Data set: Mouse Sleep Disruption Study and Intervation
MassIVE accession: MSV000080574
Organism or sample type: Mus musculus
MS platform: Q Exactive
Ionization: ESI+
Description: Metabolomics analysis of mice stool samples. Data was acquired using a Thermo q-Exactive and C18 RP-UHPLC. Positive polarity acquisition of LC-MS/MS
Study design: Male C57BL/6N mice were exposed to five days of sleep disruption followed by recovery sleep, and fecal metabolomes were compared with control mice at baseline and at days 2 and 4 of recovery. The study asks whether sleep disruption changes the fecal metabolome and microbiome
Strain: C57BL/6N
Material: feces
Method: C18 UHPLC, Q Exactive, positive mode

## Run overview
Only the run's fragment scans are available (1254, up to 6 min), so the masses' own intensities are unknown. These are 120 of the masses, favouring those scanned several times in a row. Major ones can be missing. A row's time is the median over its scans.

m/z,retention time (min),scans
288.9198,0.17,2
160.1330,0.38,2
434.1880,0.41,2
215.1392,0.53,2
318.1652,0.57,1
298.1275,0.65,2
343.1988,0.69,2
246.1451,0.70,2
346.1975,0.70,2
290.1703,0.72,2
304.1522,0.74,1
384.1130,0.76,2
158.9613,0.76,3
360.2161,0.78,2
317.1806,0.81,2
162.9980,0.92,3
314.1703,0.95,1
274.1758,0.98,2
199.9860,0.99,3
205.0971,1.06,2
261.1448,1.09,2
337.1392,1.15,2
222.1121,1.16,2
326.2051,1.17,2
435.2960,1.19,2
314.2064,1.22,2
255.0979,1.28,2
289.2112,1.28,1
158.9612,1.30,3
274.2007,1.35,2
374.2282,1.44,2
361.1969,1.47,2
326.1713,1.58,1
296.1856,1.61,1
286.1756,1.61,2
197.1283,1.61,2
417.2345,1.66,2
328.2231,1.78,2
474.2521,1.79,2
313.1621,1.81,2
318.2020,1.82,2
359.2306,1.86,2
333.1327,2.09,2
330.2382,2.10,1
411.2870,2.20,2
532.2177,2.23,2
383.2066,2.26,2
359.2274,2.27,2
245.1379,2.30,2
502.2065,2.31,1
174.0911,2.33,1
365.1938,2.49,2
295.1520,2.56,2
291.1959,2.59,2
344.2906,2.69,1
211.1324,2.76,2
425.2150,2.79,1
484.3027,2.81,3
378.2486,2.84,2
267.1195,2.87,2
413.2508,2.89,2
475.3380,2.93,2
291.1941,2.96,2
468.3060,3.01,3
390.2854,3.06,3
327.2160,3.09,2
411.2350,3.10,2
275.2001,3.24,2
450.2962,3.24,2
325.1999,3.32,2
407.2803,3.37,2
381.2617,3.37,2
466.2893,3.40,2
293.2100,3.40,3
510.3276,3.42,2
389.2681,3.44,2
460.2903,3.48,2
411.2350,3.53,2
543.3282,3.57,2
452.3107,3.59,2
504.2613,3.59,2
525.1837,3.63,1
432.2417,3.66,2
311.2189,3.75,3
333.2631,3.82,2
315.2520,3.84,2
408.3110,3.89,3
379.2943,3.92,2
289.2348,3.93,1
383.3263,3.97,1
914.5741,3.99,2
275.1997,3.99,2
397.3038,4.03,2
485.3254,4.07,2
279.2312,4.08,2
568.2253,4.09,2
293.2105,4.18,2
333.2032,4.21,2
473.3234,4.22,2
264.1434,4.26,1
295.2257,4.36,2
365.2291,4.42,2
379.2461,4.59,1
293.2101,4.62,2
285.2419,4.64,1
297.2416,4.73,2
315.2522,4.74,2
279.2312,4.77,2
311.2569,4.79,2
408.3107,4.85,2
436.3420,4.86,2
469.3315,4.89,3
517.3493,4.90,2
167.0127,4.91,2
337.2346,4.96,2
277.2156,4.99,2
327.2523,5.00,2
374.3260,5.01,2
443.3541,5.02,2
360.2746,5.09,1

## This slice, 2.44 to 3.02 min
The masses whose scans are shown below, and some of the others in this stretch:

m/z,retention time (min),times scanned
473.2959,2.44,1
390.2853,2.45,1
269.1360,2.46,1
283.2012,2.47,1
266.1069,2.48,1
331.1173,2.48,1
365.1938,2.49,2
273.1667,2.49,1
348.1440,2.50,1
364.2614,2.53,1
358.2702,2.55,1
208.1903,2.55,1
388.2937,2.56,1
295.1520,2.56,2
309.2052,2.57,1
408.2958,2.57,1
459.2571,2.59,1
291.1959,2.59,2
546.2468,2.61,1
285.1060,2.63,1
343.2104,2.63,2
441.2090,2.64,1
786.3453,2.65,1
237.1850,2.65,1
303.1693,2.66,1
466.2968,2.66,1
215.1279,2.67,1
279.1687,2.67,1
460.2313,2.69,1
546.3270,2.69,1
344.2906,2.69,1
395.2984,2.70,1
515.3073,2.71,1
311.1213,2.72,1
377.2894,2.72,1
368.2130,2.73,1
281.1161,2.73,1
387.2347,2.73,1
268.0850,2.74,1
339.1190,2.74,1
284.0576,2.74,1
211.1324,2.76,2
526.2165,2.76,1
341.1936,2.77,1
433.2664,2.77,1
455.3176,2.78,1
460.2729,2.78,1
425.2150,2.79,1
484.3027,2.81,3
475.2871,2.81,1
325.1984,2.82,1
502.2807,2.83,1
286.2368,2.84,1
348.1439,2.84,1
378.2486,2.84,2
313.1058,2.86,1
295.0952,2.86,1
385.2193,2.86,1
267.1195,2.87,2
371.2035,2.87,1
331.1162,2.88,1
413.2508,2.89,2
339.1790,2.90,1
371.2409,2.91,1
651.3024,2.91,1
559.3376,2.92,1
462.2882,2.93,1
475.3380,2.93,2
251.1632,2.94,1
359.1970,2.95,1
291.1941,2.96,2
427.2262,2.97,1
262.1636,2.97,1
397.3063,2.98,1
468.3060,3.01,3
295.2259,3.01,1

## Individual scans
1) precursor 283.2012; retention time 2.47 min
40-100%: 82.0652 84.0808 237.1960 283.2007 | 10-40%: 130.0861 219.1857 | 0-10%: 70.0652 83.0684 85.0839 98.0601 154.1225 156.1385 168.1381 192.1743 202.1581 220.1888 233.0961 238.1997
The ion is C15H27N2O3+. Class: Carboxylic acids and derivatives.
Peak assignments:
- 82.0652 = C5H8N+
- 84.0808 = C5H10N+
- 98.0601 = C5H8NO+
- 130.0861 = C6H12NO2+
- 154.1225 = C9H16NO+
- 156.1385 = C9H18NO+
- 168.1381 = C10H18NO+
- 202.1581 = C14H20N+
- 219.1857 = C14H23N2+
- 237.1960 = C14H25N2O+
- 283.2007 = C15H27N2O3+ (precursor)

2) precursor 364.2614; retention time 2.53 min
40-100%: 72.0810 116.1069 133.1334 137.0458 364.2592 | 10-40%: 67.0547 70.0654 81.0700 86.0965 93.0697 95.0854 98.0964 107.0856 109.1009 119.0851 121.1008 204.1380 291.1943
Low-mass fragments fit 133.1334 C6H17N2O+, 119.0851 C9H11+, 109.1009 C8H13+, 107.0856 C8H11+, 98.0964 C6H12N+, 95.0854 C7H11+, 93.0697 C7H9+, 86.0965 C5H12N+, 81.0700 C6H9+, 72.0810 C4H10N+, 70.0654 C4H8N+, 67.0547 C5H7+.

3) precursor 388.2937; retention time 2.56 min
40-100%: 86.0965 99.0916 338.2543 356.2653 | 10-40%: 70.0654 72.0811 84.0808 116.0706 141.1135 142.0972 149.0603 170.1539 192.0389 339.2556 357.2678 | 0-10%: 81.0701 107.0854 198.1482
Low-mass fragments fit 116.0706 C5H10NO2+, 107.0854 C8H11+, 99.0916 C5H11N2+, 86.0965 C5H12N+, 84.0808 C5H10N+, 81.0701 C6H9+, 72.0811 C4H10N+, 70.0654 C4H8N+.

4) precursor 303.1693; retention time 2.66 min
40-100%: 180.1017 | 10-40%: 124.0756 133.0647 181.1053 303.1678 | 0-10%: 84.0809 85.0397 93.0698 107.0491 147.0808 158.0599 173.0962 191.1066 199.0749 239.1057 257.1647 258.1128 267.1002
Tentative composition C17H23N2O3+.
Peak assignments:
- 84.0809 = C5H10N+
- 85.0397 = C3H5N2O+
- 107.0491 = C7H7O+
- 124.0756 = C7H10NO+
- 133.0647 = C9H9O+
- 147.0808 = C10H11O+
- 173.0962 = C12H13O+
- 180.1017 = C10H14NO2+
- 199.0749 = C13H11O2+
- 303.1678 = C17H23N2O3+ (precursor)

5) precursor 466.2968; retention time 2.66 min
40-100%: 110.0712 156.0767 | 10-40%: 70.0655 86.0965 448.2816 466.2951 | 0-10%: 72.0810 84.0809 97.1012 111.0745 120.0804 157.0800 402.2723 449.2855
Low-mass fragments fit 120.0804 C8H10N+, 86.0965 C5H12N+, 84.0809 C5H10N+, 72.0810 C4H10N+, 70.0655 C4H8N+.

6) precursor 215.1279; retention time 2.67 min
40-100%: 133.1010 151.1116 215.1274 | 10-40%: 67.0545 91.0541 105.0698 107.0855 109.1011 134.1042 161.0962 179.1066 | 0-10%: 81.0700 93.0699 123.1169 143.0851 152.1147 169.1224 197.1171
A weak lead: FA 11:2;O2, C11H18O4, [M+H]+.
Peak assignments:
- 67.0545 = C5H7+
- 81.0700 = C6H9+
- 91.0541 = C7H7+
- 93.0699 = C7H9+
- 105.0698 = C8H9+
- 107.0855 = C8H11+
- 109.1011 = C8H13+
- 123.1169 = C9H15+
- 133.1010 = C10H13+
- 143.0851 = C11H11+
- 151.1116 = C10H15O+
- 161.0962 = C11H13O+
- 169.1224 = C10H17O2+
- 179.1066 = C11H15O2+
- 197.1171 = C11H17O3+
- 215.1274 = C11H19O4+ (precursor)

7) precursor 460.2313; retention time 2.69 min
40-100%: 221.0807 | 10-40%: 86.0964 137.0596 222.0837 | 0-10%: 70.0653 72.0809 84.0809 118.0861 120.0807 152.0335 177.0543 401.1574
Tentative composition C25H34NO7+.
Peak assignments:
- 70.0653 = C4H8N+
- 72.0809 = C4H10N+
- 84.0809 = C5H10N+
- 86.0964 = C5H12N+
- 118.0861 = C5H12NO2+
- 120.0807 = C8H10N+
- 137.0596 = C8H9O2+
- 152.0335 = C7H6NO3+
- 177.0543 = C10H9O3+
- 221.0807 = C12H13O4+
- 401.1574 = C22H25O7+
Structure candidates for C25H34NO7 [M]+, most likely first:
- 0.11 COc1cc(CC(CO)Oc2ccc(C=CC(=O)OCC[N+](C)(C)C)cc2OC)ccc1O (in silico)
- 0.89 other

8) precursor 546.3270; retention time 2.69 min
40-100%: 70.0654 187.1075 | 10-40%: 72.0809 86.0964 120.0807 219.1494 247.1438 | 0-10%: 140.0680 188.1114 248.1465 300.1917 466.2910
Ion C28H44N5O6+, likely [M+H]+ of C28H43N5O6; structure open. Class: Polypeptides.
Peak assignments:
- 70.0654 = C4H8N+
- 72.0809 = C4H10N+
- 86.0964 = C5H12N+
- 120.0807 = C8H10N+
- 187.1075 = C8H15N2O3+
- 219.1494 = C13H19N2O+
- 247.1438 = C14H19N2O2+
- 300.1917 = C14H26N3O4+
- 466.2910 = C24H40N3O6+

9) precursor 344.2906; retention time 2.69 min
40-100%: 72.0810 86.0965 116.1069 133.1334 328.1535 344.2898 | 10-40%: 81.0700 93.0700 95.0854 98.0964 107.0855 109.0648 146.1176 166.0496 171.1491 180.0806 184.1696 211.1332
Tentative formulas, best first: C18H38N3O3+ 0.19. Low-mass fragments fit 133.1334 C6H17N2O+, 107.0855 C8H11+, 98.0964 C6H12N+, 95.0854 C7H11+, 93.0700 C7H9+, 86.0965 C5H12N+, 81.0700 C6H9+, 72.0810 C4H10N+.

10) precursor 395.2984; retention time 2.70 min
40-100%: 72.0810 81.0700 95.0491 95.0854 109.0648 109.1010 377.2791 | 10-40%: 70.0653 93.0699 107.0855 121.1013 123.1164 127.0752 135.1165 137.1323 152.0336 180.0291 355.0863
Low-mass fragments fit 137.1323 C10H17+, 135.1165 C10H15+, 123.1164 C9H15+, 109.1010 C8H13+, 107.0855 C8H11+, 95.0854 C7H11+, 93.0699 C7H9+, 81.0700 C6H9+, 72.0810 C4H10N+, 70.0653 C4H8N+.

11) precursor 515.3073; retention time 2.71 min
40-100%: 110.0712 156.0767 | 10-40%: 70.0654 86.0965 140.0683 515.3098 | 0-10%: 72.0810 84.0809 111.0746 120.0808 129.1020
Low-mass fragments fit 86.0965 C5H12N+, 84.0809 C5H10N+, 72.0810 C4H10N+, 70.0654 C4H8N+.

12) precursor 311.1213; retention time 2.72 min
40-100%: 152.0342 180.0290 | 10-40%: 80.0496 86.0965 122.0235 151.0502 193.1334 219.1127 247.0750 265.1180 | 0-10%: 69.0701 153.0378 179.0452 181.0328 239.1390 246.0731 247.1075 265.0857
Ion C14H19N2O6+, likely [M+H]+ of C14H18N2O6; structure open. A better scan would help confirm this.
Peak assignments:
- 69.0701 = C5H9+
- 80.0496 = C5H6N+
- 86.0965 = C5H12N+
- 122.0235 = C6H4NO2+
- 151.0502 = C7H7N2O2+
- 152.0342 = C7H6NO3+
- 179.0452 = C8H7N2O3+
- 180.0290 = C8H6NO4+
- 193.1334 = C11H17N2O+
- 219.1127 = C12H15N2O2+
- 239.1390 = C12H19N2O3+
- 247.1075 = C13H15N2O3+
- 265.1180 = C13H17N2O4+

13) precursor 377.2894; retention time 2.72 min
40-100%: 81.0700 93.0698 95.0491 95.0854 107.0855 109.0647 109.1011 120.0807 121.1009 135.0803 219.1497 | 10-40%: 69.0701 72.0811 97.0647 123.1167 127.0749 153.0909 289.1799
Tentative formulas, best first: C21H37N4O2+ 0.13. Low-mass fragments fit 123.1167 C9H15+, 120.0807 C8H10N+, 109.1011 C8H13+, 107.0855 C8H11+, 95.0854 C7H11+, 93.0698 C7H9+, 81.0700 C6H9+, 72.0811 C4H10N+, 69.0701 C5H9+.

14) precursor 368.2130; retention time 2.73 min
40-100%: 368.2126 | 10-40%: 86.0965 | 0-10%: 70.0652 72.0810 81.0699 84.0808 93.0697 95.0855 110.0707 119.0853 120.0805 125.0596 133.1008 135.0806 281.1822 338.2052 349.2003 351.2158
Low-mass fragments fit 133.1008 C10H13+, 120.0805 C8H10N+, 119.0853 C9H11+, 95.0855 C7H11+, 93.0697 C7H9+, 86.0965 C5H12N+, 84.0808 C5H10N+, 81.0699 C6H9+, 72.0810 C4H10N+, 70.0652 C4H8N+.

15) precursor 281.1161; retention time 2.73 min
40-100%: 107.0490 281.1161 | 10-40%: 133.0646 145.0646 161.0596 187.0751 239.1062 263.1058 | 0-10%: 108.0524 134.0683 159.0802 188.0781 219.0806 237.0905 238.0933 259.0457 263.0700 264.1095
The ion is C18H17O3+.
Peak assignments:
- 107.0490 = C7H7O+
- 133.0646 = C9H9O+
- 145.0646 = C10H9O+
- 159.0802 = C11H11O+
- 161.0596 = C10H9O2+
- 187.0751 = C12H11O2+
- 219.0806 = C16H11O+
- 237.0905 = C16H13O2+
- 239.1062 = C16H15O2+
- 263.1058 = C18H15O2+
- 281.1161 = C18H17O3+ (precursor)
Structure candidates, most likely first:
- 0.24 Enterolactone, O=C1OCC(Cc2cccc(O)c2)C1Cc1cccc(O)c1 as [M+H-H2O]+
- 0.09 O=CC(=Cc1ccc(O)cc1)CC=Cc1ccc(O)cc1 as [M+H]+
- 0.67 other

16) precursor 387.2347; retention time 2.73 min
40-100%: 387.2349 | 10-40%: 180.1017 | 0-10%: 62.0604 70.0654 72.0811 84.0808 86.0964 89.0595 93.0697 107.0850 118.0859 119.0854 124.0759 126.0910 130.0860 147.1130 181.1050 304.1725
Low-mass fragments fit 118.0859 C5H12NO2+, 89.0595 C4H9O2+, 86.0964 C5H12N+, 84.0808 C5H10N+, 70.0654 C4H8N+, 62.0604 C2H8NO+.

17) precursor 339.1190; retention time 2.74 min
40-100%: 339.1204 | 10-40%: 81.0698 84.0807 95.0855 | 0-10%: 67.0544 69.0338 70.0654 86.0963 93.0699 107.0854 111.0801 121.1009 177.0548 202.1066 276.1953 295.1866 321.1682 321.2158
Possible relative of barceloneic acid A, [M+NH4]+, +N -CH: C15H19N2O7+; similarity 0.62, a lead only. Low-mass fragments fit 107.0854 C8H11+, 95.0855 C7H11+, 93.0699 C7H9+, 86.0963 C5H12N+, 84.0807 C5H10N+, 81.0698 C6H9+, 70.0654 C4H8N+, 67.0544 C5H7+.

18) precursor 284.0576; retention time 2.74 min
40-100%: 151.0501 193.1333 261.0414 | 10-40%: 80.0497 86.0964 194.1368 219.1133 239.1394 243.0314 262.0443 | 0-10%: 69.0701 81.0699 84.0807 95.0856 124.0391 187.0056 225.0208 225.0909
Low-mass fragments fit 95.0856 C7H11+, 84.0807 C5H10N+, 81.0699 C6H9+, 80.0497 C5H6N+, 69.0701 C5H9+.

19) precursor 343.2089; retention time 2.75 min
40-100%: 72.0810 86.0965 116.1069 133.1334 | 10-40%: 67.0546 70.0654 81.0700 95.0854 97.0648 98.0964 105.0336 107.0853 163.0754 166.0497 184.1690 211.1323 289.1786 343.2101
Tentative formulas, best first: C14H27N6O4+ 0.10. Precursor loses 3 H2O to 289.1786. Low-mass fragments fit 133.1334 C6H17N2O+, 107.0853 C8H11+, 98.0964 C6H12N+, 95.0854 C7H11+, 86.0965 C5H12N+, 81.0700 C6H9+, 72.0810 C4H10N+, 70.0654 C4H8N+, 67.0546 C5H7+.

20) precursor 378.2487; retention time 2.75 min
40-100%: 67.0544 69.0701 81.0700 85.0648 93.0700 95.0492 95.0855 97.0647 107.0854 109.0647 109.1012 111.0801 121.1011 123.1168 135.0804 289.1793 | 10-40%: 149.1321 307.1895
The ion is C18H36NO7+. A better scan would help confirm this.
Peak assignments:
- 67.0544 = C5H7+
- 69.0701 = C5H9+
- 81.0700 = C6H9+
- 85.0648 = C5H9O+
- 93.0700 = C7H9+
- 95.0492 = C6H7O+
- 95.0855 = C7H11+
- 97.0647 = C6H9O+
- 107.0854 = C8H11+
- 109.0647 = C7H9O+
- 109.1012 = C8H13+
- 111.0801 = C7H11O+
- 123.1168 = C9H15+
- 135.0804 = C9H11O+
- 149.1321 = C11H17+
- 289.1793 = C18H25O3+
- 307.1895 = C18H27O4+

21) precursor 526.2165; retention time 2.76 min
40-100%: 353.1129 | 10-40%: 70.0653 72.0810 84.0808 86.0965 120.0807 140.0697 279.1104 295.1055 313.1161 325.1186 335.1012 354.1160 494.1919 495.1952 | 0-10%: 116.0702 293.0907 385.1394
Tentative composition C27H32N3O8+.
Peak assignments:
- 70.0653 = C4H8N+
- 72.0810 = C4H10N+
- 84.0808 = C5H10N+
- 86.0965 = C5H12N+
- 116.0702 = C5H10NO2+
- 120.0807 = C8H10N+
- 140.0697 = C7H10NO2+
- 279.1104 = C14H17NO5+•
- 293.0907 = C17H13N2O3+
- 325.1186 = C18H17N2O4+
- 335.1012 = C19H15N2O4+
- 353.1129 = C19H17N2O5+
- 385.1394 = C20H21N2O6+
- 494.1919 = C26H28N3O7+

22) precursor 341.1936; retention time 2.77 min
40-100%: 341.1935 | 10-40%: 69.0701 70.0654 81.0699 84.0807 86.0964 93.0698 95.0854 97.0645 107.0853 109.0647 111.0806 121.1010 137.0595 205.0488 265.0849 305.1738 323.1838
Precursor loses H2O to 323.1838, 2 H2O to 305.1738. Low-mass fragments fit 107.0853 C8H11+, 95.0854 C7H11+, 93.0698 C7H9+, 86.0964 C5H12N+, 84.0807 C5H10N+, 81.0699 C6H9+, 70.0654 C4H8N+, 69.0701 C5H9+.

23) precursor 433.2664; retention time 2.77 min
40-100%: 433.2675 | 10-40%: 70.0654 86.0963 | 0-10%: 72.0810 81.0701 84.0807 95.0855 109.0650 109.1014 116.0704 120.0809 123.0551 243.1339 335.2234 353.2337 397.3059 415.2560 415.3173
Tentative composition C24H37N2O5+. A better scan would help confirm this.
Peak assignments:
- 70.0654 = C4H8N+
- 72.0810 = C4H10N+
- 81.0701 = C6H9+
- 84.0807 = C5H10N+
- 86.0963 = C5H12N+
- 95.0855 = C7H11+
- 109.0650 = C7H9O+
- 109.1014 = C8H13+
- 116.0704 = C5H10NO2+
- 120.0809 = C8H10N+
- 123.0551 = C6H7N2O+
- 243.1339 = C11H19N2O4+
- 335.2234 = C20H31O4+
- 353.2337 = C20H33O5+
- 415.2560 = C24H35N2O4+
- 433.2675 = C24H37N2O5+ (precursor)

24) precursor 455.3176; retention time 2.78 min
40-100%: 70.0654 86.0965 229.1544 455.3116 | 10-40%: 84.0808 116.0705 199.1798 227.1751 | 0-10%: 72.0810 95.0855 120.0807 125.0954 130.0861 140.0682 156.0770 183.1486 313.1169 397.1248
Low-mass fragments fit 120.0807 C8H10N+, 116.0705 C5H10NO2+, 95.0855 C7H11+, 86.0965 C5H12N+, 84.0808 C5H10N+, 72.0810 C4H10N+, 70.0654 C4H8N+.

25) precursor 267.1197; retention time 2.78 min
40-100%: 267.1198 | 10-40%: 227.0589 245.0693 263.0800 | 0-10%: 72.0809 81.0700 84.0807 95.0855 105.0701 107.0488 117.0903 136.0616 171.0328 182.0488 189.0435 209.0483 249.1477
Tentative composition C12H20NaO5+. The call may need more than this one scan.

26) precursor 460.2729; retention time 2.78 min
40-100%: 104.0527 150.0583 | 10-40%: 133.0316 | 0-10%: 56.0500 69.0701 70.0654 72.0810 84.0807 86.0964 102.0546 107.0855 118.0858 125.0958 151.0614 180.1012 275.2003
Ion C23H42NO6S+, likely [M+H]+ of C23H41NO6S; structure open. Class: Carboxylic acids and derivatives.
Peak assignments:
- 56.0500 = C3H6N+
- 70.0654 = C4H8N+
- 72.0810 = C4H10N+
- 86.0964 = C5H12N+
- 102.0546 = C4H8NO2+
- 104.0527 = C4H10NS+
- 107.0855 = C8H11+
- 125.0958 = C8H13O+
- 133.0316 = C5H9O2S+
- 150.0583 = C5H12NO2S+

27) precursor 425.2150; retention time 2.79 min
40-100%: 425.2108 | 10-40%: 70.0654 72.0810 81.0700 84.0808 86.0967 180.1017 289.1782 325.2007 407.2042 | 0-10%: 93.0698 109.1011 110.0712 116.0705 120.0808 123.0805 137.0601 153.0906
Precursor loses H2O to 407.2042. Low-mass fragments fit 120.0808 C8H10N+, 116.0705 C5H10NO2+, 109.1011 C8H13+, 93.0698 C7H9+, 86.0967 C5H12N+, 84.0808 C5H10N+, 81.0700 C6H9+, 72.0810 C4H10N+, 70.0654 C4H8N+.

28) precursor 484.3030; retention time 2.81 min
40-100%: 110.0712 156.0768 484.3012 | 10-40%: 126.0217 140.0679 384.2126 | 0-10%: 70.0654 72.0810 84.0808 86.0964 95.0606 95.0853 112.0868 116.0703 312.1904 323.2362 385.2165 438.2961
Tentative composition C24H42N3O7+. A better scan would help confirm this.
Peak assignments:
- 70.0654 = C4H8N+
- 72.0810 = C4H10N+
- 84.0808 = C5H10N+
- 86.0964 = C5H12N+
- 95.0606 = C5H7N2+
- 95.0853 = C7H11+
- 110.0712 = C5H8N3+
- 112.0868 = C5H10N3+
- 116.0703 = C5H10NO2+
- 156.0768 = C6H10N3O2+
- 312.1904 = C15H26N3O4+
- 323.2362 = C23H31O+
- 384.2126 = C18H30N3O6+
- 438.2961 = C23H40N3O5+
- 484.3012 = C24H42N3O7+ (precursor)

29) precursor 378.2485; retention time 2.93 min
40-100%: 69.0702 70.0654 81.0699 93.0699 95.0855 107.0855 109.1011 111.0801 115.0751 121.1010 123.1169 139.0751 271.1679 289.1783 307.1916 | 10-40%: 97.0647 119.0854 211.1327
The ion is C18H36NO7+.
Peak assignments:
- 69.0702 = C5H9+
- 81.0699 = C6H9+
- 93.0699 = C7H9+
- 95.0855 = C7H11+
- 97.0647 = C6H9O+
- 107.0855 = C8H11+
- 109.1011 = C8H13+
- 111.0801 = C7H11O+
- 115.0751 = C6H11O2+
- 119.0854 = C9H11+
- 123.1169 = C9H15+
- 139.0751 = C8H11O2+
- 289.1783 = C18H25O3+
- 307.1916 = C18H27O4+

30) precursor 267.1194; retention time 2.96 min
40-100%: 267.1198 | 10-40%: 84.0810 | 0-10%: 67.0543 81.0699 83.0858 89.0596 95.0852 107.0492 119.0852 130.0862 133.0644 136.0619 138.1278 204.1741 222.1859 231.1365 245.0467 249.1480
Low-mass fragments fit 95.0852 C7H11+, 89.0596 C4H9O2+, 83.0858 C6H11+, 81.0699 C6H9+, 67.0543 C5H7+.

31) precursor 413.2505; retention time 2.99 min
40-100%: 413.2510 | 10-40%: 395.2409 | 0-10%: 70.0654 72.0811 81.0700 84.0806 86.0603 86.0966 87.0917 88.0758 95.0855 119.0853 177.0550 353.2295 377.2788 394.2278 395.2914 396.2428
Precursor loses H2O to 395.2409. Low-mass fragments fit 119.0853 C9H11+, 95.0855 C7H11+, 88.0758 C4H10NO+, 87.0917 C4H11N2+, 86.0966 C5H12N+, 86.0603 C4H8NO+, 84.0806 C5H10N+, 81.0700 C6H9+, 72.0811 C4H10N+, 70.0654 C4H8N+.

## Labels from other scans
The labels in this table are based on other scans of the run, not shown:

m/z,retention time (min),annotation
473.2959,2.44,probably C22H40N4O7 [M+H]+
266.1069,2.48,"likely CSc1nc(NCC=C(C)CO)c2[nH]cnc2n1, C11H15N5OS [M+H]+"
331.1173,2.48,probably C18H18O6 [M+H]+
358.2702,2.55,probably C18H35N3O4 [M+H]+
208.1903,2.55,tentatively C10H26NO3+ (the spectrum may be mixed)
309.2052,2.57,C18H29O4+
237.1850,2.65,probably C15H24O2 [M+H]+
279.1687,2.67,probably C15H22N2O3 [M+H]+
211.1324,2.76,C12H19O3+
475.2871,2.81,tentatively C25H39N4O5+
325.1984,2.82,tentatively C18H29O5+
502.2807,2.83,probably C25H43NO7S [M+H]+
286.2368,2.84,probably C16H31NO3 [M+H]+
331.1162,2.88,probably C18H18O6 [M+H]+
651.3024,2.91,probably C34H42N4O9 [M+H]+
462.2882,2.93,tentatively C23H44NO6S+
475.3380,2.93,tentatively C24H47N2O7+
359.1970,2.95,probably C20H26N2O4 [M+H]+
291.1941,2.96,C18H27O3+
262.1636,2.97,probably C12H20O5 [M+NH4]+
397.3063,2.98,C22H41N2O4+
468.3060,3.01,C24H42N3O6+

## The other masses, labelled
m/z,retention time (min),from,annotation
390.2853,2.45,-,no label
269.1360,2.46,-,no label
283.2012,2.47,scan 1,C15H27N2O3+
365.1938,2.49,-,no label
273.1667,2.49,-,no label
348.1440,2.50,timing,probably [M+NH4]+ of the molecule that gives 331.1173 (C18H18O6)
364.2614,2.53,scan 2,no label
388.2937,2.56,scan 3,no label
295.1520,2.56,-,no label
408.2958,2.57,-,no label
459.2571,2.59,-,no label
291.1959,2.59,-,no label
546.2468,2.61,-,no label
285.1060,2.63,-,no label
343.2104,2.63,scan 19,no label
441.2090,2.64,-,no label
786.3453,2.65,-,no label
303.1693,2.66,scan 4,tentatively C17H23N2O3+
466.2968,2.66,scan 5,no label
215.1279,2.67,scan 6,"tentatively FA 11:2;O2, C11H18O4 [M+H]+"
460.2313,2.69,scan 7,tentatively C25H34NO7+
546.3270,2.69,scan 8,probably C28H43N5O6 [M+H]+
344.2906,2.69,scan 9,no label
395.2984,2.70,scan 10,no label
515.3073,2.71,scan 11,no label
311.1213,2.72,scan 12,probably C14H18N2O6 [M+H]+
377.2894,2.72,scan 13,no label
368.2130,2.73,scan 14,no label
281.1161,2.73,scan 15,C18H17O3+
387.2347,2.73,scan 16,no label
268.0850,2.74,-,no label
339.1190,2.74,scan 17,no label
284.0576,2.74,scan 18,no label
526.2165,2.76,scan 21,tentatively C27H32N3O8+
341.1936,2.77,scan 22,no label
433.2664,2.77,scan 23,tentatively C24H37N2O5+
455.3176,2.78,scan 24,no label
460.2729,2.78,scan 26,probably C23H41NO6S [M+H]+
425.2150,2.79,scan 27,no label
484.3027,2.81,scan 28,tentatively C24H42N3O7+
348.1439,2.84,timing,probably [M+NH4]+ of the molecule that gives 331.1162 (C18H18O6)
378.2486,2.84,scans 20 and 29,probably C18H36NO7+
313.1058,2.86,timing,probably [M+H-H2O]+ of the molecule that gives 331.1162 (C18H18O6)
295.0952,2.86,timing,probably [M+H-2H2O]+ of the molecule that gives 331.1162 (C18H18O6)
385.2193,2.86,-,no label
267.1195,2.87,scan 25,tentatively C12H20NaO5+
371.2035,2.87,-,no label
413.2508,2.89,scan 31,no label
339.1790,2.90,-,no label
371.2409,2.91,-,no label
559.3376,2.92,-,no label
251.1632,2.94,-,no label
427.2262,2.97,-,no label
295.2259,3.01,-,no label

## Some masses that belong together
- At 2.48 min, 2 masses probably come from one molecule, C18H18O6: 331.1173 [M+H]+ and 348.1440 [M+NH4]+.
- At 2.88 min, 4 masses probably come from one molecule, C18H18O6: 331.1162 [M+H]+, 348.1439 [M+NH4]+, 313.1058 [M+H-H2O]+ and 295.0952 [M+H-2H2O]+.